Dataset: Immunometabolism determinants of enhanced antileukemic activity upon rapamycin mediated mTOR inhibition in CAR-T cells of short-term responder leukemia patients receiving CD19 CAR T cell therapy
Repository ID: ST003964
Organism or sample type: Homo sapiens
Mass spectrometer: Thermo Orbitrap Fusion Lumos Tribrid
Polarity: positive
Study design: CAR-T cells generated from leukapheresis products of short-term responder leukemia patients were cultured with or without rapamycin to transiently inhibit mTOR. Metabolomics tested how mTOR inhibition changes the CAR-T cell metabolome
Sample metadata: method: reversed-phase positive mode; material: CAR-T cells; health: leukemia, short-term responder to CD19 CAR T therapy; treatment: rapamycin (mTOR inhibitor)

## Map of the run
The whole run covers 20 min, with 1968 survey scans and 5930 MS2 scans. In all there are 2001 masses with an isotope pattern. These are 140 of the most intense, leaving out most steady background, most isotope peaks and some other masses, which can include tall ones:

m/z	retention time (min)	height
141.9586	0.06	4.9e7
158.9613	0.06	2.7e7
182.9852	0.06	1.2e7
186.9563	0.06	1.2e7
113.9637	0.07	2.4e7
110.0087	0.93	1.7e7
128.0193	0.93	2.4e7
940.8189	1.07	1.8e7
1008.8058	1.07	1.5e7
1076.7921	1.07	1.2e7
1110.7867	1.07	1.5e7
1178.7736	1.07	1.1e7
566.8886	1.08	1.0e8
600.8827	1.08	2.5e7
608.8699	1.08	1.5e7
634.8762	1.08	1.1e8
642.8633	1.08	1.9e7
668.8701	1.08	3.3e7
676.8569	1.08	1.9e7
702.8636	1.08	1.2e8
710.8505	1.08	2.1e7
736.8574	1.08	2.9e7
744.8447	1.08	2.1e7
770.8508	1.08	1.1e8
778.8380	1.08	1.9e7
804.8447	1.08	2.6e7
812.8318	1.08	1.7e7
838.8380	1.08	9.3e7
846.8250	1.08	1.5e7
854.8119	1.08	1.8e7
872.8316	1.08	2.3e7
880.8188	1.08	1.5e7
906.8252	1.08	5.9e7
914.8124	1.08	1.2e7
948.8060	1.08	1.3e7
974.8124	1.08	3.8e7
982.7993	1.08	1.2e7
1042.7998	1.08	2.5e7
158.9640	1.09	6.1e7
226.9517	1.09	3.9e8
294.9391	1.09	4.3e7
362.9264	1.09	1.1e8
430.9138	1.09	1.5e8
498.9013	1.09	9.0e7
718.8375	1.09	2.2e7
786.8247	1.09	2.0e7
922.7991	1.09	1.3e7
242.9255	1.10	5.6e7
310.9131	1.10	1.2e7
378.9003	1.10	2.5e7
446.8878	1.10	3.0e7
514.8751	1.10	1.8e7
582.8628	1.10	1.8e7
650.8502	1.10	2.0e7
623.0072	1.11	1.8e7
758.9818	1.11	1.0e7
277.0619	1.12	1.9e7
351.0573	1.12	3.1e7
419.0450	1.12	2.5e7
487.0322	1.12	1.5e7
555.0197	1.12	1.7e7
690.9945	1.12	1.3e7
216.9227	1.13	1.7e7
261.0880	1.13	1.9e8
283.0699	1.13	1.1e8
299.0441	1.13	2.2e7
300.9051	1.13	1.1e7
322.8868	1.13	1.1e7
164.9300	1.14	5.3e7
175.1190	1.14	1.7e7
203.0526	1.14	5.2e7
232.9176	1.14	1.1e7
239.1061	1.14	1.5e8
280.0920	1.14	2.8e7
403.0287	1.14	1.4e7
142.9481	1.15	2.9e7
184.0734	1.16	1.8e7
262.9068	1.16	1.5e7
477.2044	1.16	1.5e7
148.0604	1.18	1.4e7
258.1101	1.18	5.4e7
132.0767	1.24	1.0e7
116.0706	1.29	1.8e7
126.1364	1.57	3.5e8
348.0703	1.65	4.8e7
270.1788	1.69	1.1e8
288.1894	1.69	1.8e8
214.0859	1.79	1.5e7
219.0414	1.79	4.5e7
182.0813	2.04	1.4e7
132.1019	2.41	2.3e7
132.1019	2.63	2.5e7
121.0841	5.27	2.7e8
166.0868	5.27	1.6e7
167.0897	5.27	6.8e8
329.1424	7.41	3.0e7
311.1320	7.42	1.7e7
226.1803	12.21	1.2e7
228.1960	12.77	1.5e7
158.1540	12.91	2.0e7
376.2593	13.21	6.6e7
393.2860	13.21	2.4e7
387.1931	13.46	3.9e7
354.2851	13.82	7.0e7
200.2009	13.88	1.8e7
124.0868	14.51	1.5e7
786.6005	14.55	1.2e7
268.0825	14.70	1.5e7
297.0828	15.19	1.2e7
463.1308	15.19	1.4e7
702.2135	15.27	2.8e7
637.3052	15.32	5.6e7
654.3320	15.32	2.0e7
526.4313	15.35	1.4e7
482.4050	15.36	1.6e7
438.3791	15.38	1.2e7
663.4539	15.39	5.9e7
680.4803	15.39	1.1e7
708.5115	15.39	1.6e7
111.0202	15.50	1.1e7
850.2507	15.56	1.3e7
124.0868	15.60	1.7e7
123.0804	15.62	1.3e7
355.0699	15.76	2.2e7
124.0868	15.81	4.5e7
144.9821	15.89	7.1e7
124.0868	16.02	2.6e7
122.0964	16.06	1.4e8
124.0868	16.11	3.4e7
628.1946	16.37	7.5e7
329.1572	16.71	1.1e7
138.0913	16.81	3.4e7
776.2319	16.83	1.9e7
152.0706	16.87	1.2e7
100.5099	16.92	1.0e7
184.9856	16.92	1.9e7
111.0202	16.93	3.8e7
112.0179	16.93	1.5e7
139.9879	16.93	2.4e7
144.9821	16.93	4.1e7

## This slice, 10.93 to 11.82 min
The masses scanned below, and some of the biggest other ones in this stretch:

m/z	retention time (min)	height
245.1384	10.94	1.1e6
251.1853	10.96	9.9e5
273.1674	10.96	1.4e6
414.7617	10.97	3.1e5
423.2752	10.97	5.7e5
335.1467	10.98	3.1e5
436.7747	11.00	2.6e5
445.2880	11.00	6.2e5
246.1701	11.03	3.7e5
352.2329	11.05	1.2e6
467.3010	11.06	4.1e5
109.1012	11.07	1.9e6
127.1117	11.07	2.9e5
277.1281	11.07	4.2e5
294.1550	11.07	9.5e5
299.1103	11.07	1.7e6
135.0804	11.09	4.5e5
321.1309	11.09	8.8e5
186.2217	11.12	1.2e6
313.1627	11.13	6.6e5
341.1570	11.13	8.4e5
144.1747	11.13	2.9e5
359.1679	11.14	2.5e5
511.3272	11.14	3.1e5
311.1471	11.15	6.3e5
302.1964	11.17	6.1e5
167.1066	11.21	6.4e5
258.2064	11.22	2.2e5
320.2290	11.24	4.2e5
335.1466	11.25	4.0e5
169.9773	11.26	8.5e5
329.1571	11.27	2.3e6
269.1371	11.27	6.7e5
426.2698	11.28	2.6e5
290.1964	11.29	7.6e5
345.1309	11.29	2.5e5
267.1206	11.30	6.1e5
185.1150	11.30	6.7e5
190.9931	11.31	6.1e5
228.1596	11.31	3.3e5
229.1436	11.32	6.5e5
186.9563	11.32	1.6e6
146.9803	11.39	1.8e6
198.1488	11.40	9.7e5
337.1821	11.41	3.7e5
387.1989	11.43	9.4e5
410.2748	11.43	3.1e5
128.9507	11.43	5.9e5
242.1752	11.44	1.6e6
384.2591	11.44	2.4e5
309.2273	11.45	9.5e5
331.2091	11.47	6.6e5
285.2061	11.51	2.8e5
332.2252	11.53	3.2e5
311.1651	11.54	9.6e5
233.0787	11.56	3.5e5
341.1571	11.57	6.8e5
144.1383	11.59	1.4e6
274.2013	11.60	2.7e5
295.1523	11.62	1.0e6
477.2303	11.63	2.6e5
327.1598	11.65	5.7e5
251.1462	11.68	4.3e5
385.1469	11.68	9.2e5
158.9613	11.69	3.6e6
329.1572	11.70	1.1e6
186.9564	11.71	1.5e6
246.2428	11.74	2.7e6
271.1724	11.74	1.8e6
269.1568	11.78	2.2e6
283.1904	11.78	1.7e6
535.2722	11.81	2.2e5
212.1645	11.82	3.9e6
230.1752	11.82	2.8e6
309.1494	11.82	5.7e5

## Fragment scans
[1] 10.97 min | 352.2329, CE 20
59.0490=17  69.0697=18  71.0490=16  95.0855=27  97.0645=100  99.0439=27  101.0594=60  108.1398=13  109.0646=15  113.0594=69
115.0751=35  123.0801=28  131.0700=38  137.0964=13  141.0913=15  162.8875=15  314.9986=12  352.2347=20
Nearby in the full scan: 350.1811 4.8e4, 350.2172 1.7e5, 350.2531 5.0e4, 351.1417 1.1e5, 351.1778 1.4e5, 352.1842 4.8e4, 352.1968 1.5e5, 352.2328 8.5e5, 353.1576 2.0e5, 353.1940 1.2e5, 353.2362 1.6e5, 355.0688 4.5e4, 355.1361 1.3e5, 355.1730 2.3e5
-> C16H34NO7+; most likely C16H30O7 as [M+NH4]+. No structure assigned. Confidence 0.83.
Annotated peaks:
m/z 352.2347 C16H34NO7+ (precursor)
m/z 141.0913 C8H13O2+
m/z 137.0964 C9H13O+
m/z 131.0700 C6H11O3+
m/z 123.0801 C8H11O+
m/z 115.0751 C6H11O2+
m/z 113.0594 C6H9O2+
m/z 109.0646 C7H9O+
m/z 101.0594 C5H9O2+
m/z 99.0439 C5H7O2+
m/z 97.0645 C6H9O+
m/z 95.0855 C7H11+
m/z 71.0490 C4H7O+
m/z 69.0697 C5H9+
m/z 59.0490 C3H7O+

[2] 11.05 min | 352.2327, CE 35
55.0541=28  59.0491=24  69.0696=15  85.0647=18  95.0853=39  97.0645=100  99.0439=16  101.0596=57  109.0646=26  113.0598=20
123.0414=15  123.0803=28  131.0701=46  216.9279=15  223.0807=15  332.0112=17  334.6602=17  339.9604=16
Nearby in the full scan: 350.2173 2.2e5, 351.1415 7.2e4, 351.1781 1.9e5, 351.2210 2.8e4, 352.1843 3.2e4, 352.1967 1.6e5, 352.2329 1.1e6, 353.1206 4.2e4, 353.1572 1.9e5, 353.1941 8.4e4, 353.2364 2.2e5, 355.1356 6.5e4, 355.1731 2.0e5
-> C16H34NO7+; most likely C16H30O7 as [M+NH4]+. No structure assigned. Confidence 0.88.
Annotated peaks:
m/z 223.0807 C8H15O7+
m/z 131.0701 C6H11O3+
m/z 123.0803 C8H11O+
m/z 113.0598 C6H9O2+
m/z 109.0646 C7H9O+
m/z 101.0596 C5H9O2+
m/z 99.0439 C5H7O2+
m/z 97.0645 C6H9O+
m/z 95.0853 C7H11+
m/z 85.0647 C5H9O+
m/z 69.0696 C5H9+
m/z 59.0491 C3H7O+
m/z 55.0541 C4H7+

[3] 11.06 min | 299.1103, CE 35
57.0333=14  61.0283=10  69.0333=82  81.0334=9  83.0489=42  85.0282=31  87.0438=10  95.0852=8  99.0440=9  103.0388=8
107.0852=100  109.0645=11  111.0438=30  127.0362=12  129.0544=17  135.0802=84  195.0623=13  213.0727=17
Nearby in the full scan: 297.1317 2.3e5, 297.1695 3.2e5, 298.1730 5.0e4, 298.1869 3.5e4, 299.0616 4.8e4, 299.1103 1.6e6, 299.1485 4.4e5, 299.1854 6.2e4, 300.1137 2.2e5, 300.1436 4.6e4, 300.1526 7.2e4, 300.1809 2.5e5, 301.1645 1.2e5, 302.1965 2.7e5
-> Tentatively 3R-[3R-(3R-Hydroxybutyryloxy)-butyryloxy)buteric acid, CC(O)CC(=O)OC(C)CC(=O)OC(C)CC(=O)O (C12H20O7, [M+Na]+). This ion alone may not settle the call. Confidence 0.64.
Annotated peaks:
m/z 213.0727 C8H14NaO5+ loss of C4H6O2
m/z 195.0623 C8H12NaO4+
m/z 135.0802 C9H11O+
m/z 129.0544 C6H9O3+
m/z 127.0362 C4H8NaO3+
m/z 111.0438 C6H7O2+
m/z 109.0645 C7H9O+
m/z 107.0852 C8H11+
m/z 103.0388 C4H7O3+
m/z 99.0440 C5H7O2+
m/z 95.0852 C7H11+
m/z 87.0438 C4H7O2+
m/z 85.0282 C4H5O2+
m/z 83.0489 C5H7O+
m/z 81.0334 C5H5O+
m/z 69.0333 C4H5O+
m/z 61.0283 C2H5O2+
m/z 57.0333 C3H5O+

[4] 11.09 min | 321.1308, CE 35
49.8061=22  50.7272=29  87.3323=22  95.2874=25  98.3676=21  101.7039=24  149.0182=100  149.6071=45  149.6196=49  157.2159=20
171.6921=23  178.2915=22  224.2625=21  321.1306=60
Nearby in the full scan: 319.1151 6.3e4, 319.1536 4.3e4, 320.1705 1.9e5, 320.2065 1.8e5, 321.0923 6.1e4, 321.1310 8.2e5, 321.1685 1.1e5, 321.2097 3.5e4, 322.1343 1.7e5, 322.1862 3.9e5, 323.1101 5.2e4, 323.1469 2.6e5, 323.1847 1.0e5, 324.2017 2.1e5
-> The ion is C15H22NaO6+. This ion alone may not settle the call. Some main peaks are unassigned, so the spectrum may be mixed.

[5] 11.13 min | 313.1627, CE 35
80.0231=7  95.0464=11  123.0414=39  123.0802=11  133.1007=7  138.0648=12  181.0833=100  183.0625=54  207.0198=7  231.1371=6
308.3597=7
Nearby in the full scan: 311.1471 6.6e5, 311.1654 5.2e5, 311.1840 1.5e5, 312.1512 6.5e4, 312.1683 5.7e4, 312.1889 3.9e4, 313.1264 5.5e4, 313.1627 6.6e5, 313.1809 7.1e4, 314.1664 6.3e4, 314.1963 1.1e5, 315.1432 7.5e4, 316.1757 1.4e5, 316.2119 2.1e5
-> C14H26NaO6+; most likely C14H26O6 as [M+Na]+. No structure assigned. Confidence 0.86.
Annotated peaks:
m/z 183.0625 C7H12NaO4+
m/z 181.0833 C8H14NaO3+
m/z 133.1007 C10H13+
m/z 123.0802 C8H11O+
m/z 123.0414 C5H8NaO2+
m/z 95.0464 C4H8NaO+

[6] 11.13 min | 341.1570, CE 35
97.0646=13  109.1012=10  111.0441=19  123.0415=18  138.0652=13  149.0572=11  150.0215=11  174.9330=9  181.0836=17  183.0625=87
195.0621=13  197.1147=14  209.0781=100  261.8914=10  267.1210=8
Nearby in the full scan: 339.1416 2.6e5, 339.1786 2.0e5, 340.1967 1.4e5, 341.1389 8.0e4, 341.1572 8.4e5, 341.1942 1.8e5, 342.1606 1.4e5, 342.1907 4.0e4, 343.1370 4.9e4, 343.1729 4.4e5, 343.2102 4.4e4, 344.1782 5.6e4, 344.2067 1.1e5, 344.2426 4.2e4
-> C15H26NaO7+; most likely C15H26O7 as [M+Na]+. No structure assigned. Confidence 0.71.
Annotated peaks:
m/z 209.0781 C9H14NaO4+
m/z 197.1147 C9H18NaO3+
m/z 195.0621 C8H12NaO4+
m/z 183.0625 C7H12NaO4+
m/z 181.0836 C8H14NaO3+
m/z 149.0572 C7H10NaO2+
m/z 123.0415 C5H8NaO2+
m/z 111.0441 C6H7O2+
m/z 109.1012 C8H13+
m/z 97.0646 C6H9O+

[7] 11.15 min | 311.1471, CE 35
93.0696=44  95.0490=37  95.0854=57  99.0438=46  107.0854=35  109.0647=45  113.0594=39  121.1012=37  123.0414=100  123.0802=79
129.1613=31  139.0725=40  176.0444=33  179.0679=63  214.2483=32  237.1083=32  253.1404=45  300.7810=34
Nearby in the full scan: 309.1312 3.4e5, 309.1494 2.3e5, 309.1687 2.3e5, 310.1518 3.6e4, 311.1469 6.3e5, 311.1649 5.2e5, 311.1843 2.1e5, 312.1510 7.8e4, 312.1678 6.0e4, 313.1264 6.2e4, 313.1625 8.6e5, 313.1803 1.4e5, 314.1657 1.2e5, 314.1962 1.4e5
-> Ion formula probably C14H24NaO6+. The call may need more than this one scan. Confidence 0.60. The spectrum may be mixed.
Annotated peaks:
m/z 253.1404 C12H22NaO4+ loss of C2H2O2
m/z 237.1083 C11H18NaO4+ loss of C3H6O2
m/z 179.0679 C8H12NaO3+
m/z 139.0725 C6H12NaO2+
m/z 123.0802 C8H11O+
m/z 123.0414 C5H8NaO2+
m/z 121.1012 C9H13+
m/z 113.0594 C6H9O2+
m/z 109.0647 C7H9O+
m/z 107.0854 C8H11+
m/z 99.0438 C5H7O2+
m/z 95.0854 C7H11+
m/z 95.0490 C6H7O+
m/z 93.0696 C7H9+

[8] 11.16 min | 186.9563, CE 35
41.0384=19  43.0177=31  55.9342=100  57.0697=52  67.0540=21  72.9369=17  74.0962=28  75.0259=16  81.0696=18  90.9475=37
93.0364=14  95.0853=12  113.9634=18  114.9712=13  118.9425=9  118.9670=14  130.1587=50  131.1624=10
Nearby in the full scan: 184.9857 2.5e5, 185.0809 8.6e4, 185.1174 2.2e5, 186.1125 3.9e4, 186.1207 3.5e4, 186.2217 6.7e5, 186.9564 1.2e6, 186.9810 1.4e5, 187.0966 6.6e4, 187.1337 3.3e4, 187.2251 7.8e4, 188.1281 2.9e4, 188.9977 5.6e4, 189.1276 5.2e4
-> Probably not a sample metabolite as such: iron adduct ion, FeC4H5NO4+. Confidence 0.89.

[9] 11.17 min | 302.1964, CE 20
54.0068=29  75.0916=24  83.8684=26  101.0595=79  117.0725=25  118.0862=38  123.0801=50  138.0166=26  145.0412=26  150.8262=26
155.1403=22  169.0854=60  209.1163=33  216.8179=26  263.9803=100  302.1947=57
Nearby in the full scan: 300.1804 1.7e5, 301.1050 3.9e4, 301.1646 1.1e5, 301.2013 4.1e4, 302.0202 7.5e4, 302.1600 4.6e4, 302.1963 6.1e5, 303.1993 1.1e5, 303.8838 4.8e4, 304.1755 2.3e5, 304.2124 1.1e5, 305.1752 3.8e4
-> Ion formula probably C15H28NO5+. This scan alone may not settle the call. Some main peaks are unassigned, so the spectrum may be mixed.

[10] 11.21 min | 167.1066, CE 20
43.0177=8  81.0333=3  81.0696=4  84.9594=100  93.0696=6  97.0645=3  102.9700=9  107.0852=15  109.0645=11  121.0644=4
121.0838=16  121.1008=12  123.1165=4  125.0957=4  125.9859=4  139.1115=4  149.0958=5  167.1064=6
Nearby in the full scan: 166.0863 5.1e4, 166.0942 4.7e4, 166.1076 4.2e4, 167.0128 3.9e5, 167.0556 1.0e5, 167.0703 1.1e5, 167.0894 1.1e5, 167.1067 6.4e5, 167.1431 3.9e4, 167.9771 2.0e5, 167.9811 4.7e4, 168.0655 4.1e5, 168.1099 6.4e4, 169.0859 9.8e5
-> C10H15O2+; most likely C10H14O2 as [M+H]+. No structure assigned. Some main peaks are unassigned, so the spectrum may be mixed. The spectrum may be mixed.

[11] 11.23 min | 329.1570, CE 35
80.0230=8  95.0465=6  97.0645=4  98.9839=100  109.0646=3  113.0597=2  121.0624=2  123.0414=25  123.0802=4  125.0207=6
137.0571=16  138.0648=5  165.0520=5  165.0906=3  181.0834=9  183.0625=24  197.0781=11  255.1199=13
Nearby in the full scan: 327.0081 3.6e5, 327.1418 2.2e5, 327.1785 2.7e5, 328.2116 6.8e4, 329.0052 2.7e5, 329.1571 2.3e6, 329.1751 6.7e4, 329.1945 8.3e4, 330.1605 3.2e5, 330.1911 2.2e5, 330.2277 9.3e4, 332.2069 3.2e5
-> Ranked ion formulas (unconfirmed): C14H26NaO7+ 0.25.

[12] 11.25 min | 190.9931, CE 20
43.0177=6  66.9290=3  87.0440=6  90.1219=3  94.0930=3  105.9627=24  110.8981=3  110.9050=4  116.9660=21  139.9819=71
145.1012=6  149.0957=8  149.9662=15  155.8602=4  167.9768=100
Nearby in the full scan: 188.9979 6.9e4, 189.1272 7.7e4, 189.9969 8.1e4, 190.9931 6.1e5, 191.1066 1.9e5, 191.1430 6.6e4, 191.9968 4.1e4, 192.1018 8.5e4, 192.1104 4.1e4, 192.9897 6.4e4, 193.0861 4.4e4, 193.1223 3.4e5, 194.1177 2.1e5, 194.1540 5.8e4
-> Likely inorganic or metal-containing ion. Confidence 0.80.

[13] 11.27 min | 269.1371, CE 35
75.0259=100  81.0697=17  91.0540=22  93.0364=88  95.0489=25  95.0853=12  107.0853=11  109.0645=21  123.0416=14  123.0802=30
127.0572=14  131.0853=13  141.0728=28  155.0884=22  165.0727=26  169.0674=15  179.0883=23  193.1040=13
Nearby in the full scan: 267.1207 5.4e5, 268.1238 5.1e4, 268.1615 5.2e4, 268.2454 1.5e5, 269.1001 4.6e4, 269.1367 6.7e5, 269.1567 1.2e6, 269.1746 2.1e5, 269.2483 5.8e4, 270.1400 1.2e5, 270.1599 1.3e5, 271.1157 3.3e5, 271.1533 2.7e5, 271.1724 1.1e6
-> Small ions: 131.0853 C10H11+, 123.0802 C8H11O+, 109.0645 C7H9O+, 107.0853 C8H11+, 95.0853 C7H11+, 95.0489 C6H7O+, 91.0540 C7H7+, 81.0697 C6H9+. The spectrum may be mixed.

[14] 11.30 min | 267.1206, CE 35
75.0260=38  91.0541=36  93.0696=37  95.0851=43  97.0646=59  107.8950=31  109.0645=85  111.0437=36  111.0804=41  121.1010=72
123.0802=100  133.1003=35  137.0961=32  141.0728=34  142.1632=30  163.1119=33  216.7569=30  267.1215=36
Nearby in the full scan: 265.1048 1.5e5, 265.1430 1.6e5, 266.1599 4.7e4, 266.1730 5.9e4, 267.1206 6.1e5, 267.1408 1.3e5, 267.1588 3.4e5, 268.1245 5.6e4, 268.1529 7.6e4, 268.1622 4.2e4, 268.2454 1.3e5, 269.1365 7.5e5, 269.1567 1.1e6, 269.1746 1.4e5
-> Ion formula probably C12H20NaO5+. The call may need more than this one scan. Confidence 0.52.
Annotated peaks:
m/z 267.1215 C12H20NaO5+ (precursor)
m/z 163.1119 C11H15O+
m/z 137.0961 C9H13O+
m/z 133.1003 C10H13+
m/z 123.0802 C8H11O+
m/z 121.1010 C9H13+
m/z 111.0804 C7H11O+
m/z 111.0437 C6H7O2+
m/z 109.0645 C7H9O+
m/z 97.0646 C6H9O+
m/z 95.0851 C7H11+
m/z 93.0696 C7H9+
m/z 91.0541 C7H7+

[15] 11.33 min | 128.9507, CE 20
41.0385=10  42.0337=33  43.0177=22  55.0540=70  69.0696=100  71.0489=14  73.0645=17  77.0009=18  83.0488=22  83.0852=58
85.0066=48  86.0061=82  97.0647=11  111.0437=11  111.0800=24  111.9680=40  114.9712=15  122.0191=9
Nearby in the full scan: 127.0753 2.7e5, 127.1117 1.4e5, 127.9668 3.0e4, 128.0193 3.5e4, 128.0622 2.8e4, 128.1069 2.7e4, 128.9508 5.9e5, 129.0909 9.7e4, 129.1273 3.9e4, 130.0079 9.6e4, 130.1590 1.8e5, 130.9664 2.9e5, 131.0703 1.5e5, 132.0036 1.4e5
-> No annotation.

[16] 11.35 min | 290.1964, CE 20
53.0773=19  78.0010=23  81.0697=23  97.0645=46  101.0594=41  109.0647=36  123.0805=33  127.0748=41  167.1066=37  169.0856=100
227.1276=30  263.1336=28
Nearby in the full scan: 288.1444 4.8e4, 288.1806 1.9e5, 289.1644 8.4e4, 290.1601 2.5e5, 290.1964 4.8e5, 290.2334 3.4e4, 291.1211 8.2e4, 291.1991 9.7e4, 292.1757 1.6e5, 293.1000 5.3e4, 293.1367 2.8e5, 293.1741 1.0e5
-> C14H28NO5+; most likely C14H24O5 as [M+NH4]+. No structure assigned. Confidence 0.85.
Annotated peaks:
m/z 227.1276 C12H19O4+
m/z 127.0748 C7H11O2+
m/z 123.0805 C8H11O+
m/z 109.0647 C7H9O+
m/z 101.0594 C5H9O2+
m/z 97.0645 C6H9O+
m/z 81.0697 C6H9+

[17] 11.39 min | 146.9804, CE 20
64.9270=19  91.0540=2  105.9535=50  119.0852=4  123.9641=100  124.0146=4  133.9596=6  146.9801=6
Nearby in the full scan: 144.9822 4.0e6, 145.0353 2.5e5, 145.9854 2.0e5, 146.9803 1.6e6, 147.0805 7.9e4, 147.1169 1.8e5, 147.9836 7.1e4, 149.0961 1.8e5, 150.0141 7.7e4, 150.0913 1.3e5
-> Likely inorganic or metal-containing ion. Confidence 0.80.

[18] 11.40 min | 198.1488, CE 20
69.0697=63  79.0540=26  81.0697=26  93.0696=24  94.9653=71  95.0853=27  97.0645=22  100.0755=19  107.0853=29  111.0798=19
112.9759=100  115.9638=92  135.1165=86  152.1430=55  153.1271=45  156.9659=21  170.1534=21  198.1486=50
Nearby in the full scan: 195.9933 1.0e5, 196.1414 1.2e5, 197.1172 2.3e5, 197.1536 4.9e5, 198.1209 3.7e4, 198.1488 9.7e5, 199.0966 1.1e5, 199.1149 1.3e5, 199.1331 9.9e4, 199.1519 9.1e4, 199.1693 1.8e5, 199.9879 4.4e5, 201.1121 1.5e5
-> Ion formula probably C11H20NO2+. Confidence 0.78.
Annotated peaks:
m/z 198.1486 C11H20NO2+ (precursor)
m/z 170.1534 C10H20NO+ loss of CO
m/z 153.1271 C10H17O+ loss of CH3NO
m/z 152.1430 C10H18N+ loss of CH2O2
m/z 135.1165 C10H15+ loss of CH5NO2
m/z 111.0798 C7H11O+ loss of C4H9NO
m/z 107.0853 C8H11+ loss of C3H9NO2
m/z 100.0755 C5H10NO+ loss of C6H10O
m/z 97.0645 C6H9O+
m/z 95.0853 C7H11+
m/z 93.0696 C7H9+
m/z 81.0697 C6H9+
m/z 79.0540 C6H7+
m/z 69.0697 C5H9+

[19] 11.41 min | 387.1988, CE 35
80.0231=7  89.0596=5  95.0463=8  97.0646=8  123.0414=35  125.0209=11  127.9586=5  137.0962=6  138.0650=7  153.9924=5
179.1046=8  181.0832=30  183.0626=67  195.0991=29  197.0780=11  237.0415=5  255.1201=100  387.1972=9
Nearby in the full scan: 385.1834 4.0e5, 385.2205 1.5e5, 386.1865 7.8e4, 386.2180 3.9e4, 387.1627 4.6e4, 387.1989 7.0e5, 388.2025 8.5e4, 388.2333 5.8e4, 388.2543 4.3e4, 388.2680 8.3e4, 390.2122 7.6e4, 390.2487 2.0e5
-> C17H32NaO8+; most likely C17H32O8 as [M+Na]+. No structure assigned. Confidence 0.80.
Annotated peaks:
m/z 387.1972 C17H32NaO8+ (precursor)
m/z 255.1201 C11H20NaO5+
m/z 197.0780 C8H14NaO4+
m/z 195.0991 C9H16NaO3+
m/z 183.0626 C7H12NaO4+
m/z 181.0832 C8H14NaO3+
m/z 179.1046 C9H16NaO2+
m/z 137.0962 C9H13O+
m/z 125.0209 C4H6NaO3+
m/z 123.0414 C5H8NaO2+
m/z 97.0646 C6H9O+
m/z 95.0463 C4H8NaO+
m/z 89.0596 C4H9O2+

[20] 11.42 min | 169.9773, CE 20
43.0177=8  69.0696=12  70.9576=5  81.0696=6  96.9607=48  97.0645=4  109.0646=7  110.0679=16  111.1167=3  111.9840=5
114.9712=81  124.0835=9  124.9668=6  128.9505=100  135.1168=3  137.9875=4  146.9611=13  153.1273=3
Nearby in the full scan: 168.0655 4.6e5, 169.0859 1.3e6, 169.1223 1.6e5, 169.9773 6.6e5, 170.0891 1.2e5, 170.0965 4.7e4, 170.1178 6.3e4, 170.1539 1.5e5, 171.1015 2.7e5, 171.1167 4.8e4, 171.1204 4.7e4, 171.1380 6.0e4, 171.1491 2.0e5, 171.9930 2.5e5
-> Likely inorganic or metal-containing ion. Confidence 0.80.

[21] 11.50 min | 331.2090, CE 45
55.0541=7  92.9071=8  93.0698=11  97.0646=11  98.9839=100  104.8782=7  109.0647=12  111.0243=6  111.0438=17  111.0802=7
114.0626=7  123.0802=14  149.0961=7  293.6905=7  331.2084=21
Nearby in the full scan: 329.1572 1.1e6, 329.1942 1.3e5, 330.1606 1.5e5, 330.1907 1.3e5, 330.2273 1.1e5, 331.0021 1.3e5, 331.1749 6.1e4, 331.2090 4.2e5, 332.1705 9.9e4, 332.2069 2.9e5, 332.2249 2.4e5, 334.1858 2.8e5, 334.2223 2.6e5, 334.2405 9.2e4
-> C15H32NaO6+; most likely C15H32O6 as [M+Na]+. No structure assigned. Confidence 0.77. Likely class: Organooxygen compounds. This ion alone may not settle the call.
Annotated peaks:
m/z 331.2084 C15H32NaO6+ (precursor)
m/z 149.0961 C10H13O+
m/z 123.0802 C8H11O+
m/z 111.0802 C7H11O+
m/z 111.0438 C6H7O2+
m/z 109.0647 C7H9O+
m/z 97.0646 C6H9O+
m/z 93.0698 C7H9+
m/z 55.0541 C4H7+

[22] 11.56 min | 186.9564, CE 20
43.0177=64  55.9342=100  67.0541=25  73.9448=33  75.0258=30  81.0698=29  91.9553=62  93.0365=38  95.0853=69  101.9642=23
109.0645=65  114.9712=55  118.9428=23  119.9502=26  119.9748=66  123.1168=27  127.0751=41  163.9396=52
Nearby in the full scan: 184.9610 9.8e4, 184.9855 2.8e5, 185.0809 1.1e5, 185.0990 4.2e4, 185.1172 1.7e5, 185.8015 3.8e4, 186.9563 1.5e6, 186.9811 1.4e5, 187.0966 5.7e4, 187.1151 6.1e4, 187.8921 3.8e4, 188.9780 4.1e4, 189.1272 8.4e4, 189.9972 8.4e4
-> Probably not a sample metabolite as such: iron adduct ion, FeC4H5NO4+. Confidence 0.86.

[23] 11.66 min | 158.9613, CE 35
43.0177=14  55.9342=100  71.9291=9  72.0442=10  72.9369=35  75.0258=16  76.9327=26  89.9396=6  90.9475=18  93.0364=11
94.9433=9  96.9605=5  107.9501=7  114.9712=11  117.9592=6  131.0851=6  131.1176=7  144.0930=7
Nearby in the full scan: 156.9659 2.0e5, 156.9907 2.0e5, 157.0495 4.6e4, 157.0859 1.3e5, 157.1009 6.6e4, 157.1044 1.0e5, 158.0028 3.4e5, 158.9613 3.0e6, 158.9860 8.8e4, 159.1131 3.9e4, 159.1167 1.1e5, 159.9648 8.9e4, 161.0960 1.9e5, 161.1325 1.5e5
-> Likely salt cluster ion. Confidence 0.97.

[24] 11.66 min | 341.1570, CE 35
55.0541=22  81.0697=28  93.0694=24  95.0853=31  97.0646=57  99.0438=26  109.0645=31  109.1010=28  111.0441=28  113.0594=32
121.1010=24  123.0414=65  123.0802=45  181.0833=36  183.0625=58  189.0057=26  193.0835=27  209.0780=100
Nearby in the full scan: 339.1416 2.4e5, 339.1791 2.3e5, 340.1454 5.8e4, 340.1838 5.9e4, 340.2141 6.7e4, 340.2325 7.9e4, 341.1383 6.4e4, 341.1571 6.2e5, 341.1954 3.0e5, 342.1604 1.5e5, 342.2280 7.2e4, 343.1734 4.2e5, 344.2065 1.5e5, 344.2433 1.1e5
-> C15H26NaO7+; most likely C15H26O7 as [M+Na]+. No structure assigned. Confidence 0.76.
Annotated peaks:
m/z 209.0780 C9H14NaO4+
m/z 193.0835 C9H14NaO3+
m/z 183.0625 C7H12NaO4+
m/z 181.0833 C8H14NaO3+
m/z 123.0802 C8H11O+
m/z 123.0414 C5H8NaO2+
m/z 121.1010 C9H13+
m/z 113.0594 C6H9O2+
m/z 111.0441 C6H7O2+
m/z 109.1010 C8H13+
m/z 109.0645 C7H9O+
m/z 99.0438 C5H7O2+
m/z 97.0646 C6H9O+
m/z 95.0853 C7H11+
m/z 93.0694 C7H9+
m/z 81.0697 C6H9+
m/z 55.0541 C4H7+

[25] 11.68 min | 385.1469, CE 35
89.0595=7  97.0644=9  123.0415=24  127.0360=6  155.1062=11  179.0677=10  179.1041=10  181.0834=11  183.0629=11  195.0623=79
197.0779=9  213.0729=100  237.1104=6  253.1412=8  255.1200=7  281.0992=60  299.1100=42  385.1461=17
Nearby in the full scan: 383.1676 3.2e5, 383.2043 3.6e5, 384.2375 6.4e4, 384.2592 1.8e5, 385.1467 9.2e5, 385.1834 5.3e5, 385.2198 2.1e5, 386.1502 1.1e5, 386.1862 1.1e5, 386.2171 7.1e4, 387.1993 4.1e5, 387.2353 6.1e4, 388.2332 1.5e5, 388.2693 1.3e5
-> Likely CC(O)CC(=O)OC(C)CC(=O)OC(C)CC(=O)OC(C)CC(=O)O (C16H26O9, [M+Na]+). Confidence 0.75. Likely class: Carboxylic acids and derivatives.
Chance of each structure for C16H26O9 [M+Na]+:
CC(O)CC(=O)OC(C)CC(=O)OC(C)CC(=O)OC(C)CC(=O)O, p=75%
none of these, p=25%
Annotated peaks:
m/z 385.1461 C16H26NaO9+ (precursor)
m/z 299.1100 C12H20NaO7+ loss of C4H6O2
m/z 281.0992 C12H18NaO6+
m/z 255.1200 C11H20NaO5+
m/z 253.1412 C12H22NaO4+
m/z 213.0729 C8H14NaO5+
m/z 197.0779 C8H14NaO4+
m/z 195.0623 C8H12NaO4+
m/z 183.0629 C7H12NaO4+
m/z 181.0834 C8H14NaO3+
m/z 179.1041 C9H16NaO2+
m/z 179.0677 C8H12NaO3+
m/z 155.1062 C9H15O2+
m/z 127.0360 C4H8NaO3+
m/z 123.0415 C5H8NaO2+
m/z 97.0644 C6H9O+
m/z 89.0595 C4H9O2+

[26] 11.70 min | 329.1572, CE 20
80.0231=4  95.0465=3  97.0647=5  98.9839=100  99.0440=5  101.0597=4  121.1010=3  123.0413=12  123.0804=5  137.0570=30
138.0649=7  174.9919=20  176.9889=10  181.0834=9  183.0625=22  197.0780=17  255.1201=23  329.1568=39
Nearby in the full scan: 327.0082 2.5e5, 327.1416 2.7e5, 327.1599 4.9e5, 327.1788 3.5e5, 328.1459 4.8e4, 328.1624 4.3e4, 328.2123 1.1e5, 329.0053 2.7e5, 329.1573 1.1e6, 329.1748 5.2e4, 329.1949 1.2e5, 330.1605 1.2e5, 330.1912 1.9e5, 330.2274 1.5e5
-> Small ions: 123.0804 C8H11O+. Ranked ion formulas (unconfirmed): C14H26NaO7+ 0.23.

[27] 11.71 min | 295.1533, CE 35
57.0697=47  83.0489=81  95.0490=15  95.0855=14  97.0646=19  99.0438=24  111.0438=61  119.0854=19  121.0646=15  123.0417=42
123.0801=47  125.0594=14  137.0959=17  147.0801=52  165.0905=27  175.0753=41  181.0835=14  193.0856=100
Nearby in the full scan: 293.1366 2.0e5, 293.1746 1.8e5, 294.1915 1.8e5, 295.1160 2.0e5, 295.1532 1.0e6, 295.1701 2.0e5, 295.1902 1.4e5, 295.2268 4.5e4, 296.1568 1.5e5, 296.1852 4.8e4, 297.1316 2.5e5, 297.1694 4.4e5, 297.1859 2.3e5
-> Small ions: 137.0959 C9H13O+, 125.0594 C7H9O2+, 123.0801 C8H11O+, 121.0646 C8H9O+, 119.0854 C9H11+, 111.0438 C6H7O2+, 99.0438 C5H7O2+, 97.0646 C6H9O+, 95.0855 C7H11+, 95.0490 C6H7O+, 83.0489 C5H7O+, 57.0697 C4H9+. Ranked ion formulas (unconfirmed): C16H23O5+ 0.34.

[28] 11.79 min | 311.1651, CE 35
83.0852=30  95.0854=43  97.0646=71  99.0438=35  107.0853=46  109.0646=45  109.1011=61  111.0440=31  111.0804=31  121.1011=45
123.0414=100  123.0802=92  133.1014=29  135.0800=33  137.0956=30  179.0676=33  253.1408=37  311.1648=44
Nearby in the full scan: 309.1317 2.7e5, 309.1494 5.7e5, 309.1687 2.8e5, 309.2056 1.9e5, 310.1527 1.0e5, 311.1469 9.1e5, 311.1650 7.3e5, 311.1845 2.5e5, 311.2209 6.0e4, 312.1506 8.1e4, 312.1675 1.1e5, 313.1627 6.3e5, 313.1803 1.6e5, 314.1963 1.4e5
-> Small ions: 137.0956 C9H13O+, 135.0800 C9H11O+, 133.1014 C10H13+, 123.0802 C8H11O+, 121.1011 C9H13+, 111.0804 C7H11O+, 111.0440 C6H7O2+, 109.1011 C8H13+, 109.0646 C7H9O+, 107.0853 C8H11+, 99.0438 C5H7O2+, 97.0646 C6H9O+, 95.0854 C7H11+, 83.0852 C6H11+. The spectrum may be mixed.

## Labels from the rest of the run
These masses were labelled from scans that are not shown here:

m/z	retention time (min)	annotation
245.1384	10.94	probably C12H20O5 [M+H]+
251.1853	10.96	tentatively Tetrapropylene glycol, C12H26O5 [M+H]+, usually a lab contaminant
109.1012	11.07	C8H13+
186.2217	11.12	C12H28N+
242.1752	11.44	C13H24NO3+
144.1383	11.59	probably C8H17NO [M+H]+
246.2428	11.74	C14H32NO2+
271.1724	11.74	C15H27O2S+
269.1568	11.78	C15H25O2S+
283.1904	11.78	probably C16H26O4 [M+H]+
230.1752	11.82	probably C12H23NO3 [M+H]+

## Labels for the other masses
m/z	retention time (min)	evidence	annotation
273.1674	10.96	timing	probably [M+Na]+ of the molecule that gives 251.1853 (tentatively Tetrapropylene glycol), usually a lab contaminant
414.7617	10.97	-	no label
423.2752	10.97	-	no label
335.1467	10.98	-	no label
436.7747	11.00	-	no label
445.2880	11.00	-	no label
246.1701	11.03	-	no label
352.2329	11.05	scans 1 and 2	probably C16H30O7 [M+NH4]+
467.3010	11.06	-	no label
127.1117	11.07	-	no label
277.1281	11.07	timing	probably [M+H]+ of the molecule that gives 299.1103 (C12H20O7)
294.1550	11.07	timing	probably [M+NH4]+ of the molecule that gives 299.1103 (C12H20O7)
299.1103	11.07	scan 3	tentatively 3R-[3R-(3R-Hydroxybutyryloxy)-butyryloxy)buteric acid, C12H20O7 [M+Na]+
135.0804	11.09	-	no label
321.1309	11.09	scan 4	probably C15H22NaO6+ (the spectrum may be mixed)
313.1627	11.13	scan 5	probably C14H26O6 [M+Na]+
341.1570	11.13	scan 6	probably C15H26O7 [M+Na]+
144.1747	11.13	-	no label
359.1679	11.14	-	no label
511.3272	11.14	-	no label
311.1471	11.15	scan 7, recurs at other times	tentatively C14H24NaO6+ (the spectrum may be mixed) (perhaps background, or a peak's tail)
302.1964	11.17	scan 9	tentatively C15H28NO5+ (the spectrum may be mixed)
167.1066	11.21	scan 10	probably C10H14O2 [M+H]+ (the spectrum may be mixed)
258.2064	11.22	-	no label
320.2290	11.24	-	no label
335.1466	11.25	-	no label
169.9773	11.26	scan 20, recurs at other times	probably an inorganic or metal-containing ion (perhaps background, or a peak's tail)
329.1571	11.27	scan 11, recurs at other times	no label (perhaps background, or a peak's tail)
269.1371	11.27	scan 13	no label
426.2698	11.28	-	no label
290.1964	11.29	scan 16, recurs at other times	probably C14H24O5 [M+NH4]+ (perhaps background, or a peak's tail)
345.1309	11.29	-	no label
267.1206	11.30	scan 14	tentatively C12H20NaO5+
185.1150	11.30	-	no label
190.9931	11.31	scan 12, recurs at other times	probably an inorganic or metal-containing ion (perhaps background, or a peak's tail)
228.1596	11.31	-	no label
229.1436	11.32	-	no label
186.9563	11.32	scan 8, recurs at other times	probably an iron adduct ion (perhaps background, or a peak's tail)
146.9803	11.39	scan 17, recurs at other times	probably an inorganic or metal-containing ion (perhaps background, or a peak's tail)
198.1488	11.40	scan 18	tentatively C11H20NO2+
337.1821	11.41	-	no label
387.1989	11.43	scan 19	probably C17H32O8 [M+Na]+
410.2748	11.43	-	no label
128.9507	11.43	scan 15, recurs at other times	no label (perhaps background, or a peak's tail)
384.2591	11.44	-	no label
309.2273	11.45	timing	probably [M+H]+ of the molecule that gives 331.2091 (C15H32O6)
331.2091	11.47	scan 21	probably C15H32O6 [M+Na]+
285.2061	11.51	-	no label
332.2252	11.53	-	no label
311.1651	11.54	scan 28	no label
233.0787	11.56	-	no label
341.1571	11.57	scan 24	probably C15H26O7 [M+Na]+
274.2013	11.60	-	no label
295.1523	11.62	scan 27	no label
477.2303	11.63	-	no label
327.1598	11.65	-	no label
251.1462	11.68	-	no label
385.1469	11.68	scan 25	likely CC(O)CC(=O)OC(C)CC(=O)OC(C)CC(=O)OC(C)CC(=O)O, C16H26O9 [M+Na]+
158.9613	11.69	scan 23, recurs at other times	probably a salt cluster ion (perhaps background, or a peak's tail)
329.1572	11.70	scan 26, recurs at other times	no label (perhaps background, or a peak's tail)
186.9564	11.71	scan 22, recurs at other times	probably an iron adduct ion (perhaps background, or a peak's tail)
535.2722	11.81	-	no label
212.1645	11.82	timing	probably [M+H-H2O]+ of the molecule that gives 230.1752 (C12H23NO3)
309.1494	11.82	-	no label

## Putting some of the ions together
- At 10.96 min, 2 masses probably come from one molecule, tentatively Tetrapropylene glycol (C12H26O5), usually a lab contaminant: 251.1853 [M+H]+ and 273.1674 [M+Na]+.
- At 11.07 min, 3 masses probably come from one molecule, tentatively 3R-[3R-(3R-Hydroxybutyryloxy)-butyryloxy)buteric acid (C12H20O7): 299.1103 [M+Na]+, 277.1281 [M+H]+ and 294.1550 [M+NH4]+.
- At 11.47 min, 2 masses probably come from one molecule, C15H32O6: 331.2091 [M+Na]+ and 309.2273 [M+H]+.
- At 11.82 min, 2 masses probably come from one molecule, C12H23NO3: 230.1752 [M+H]+ and 212.1645 [M+H-H2O]+.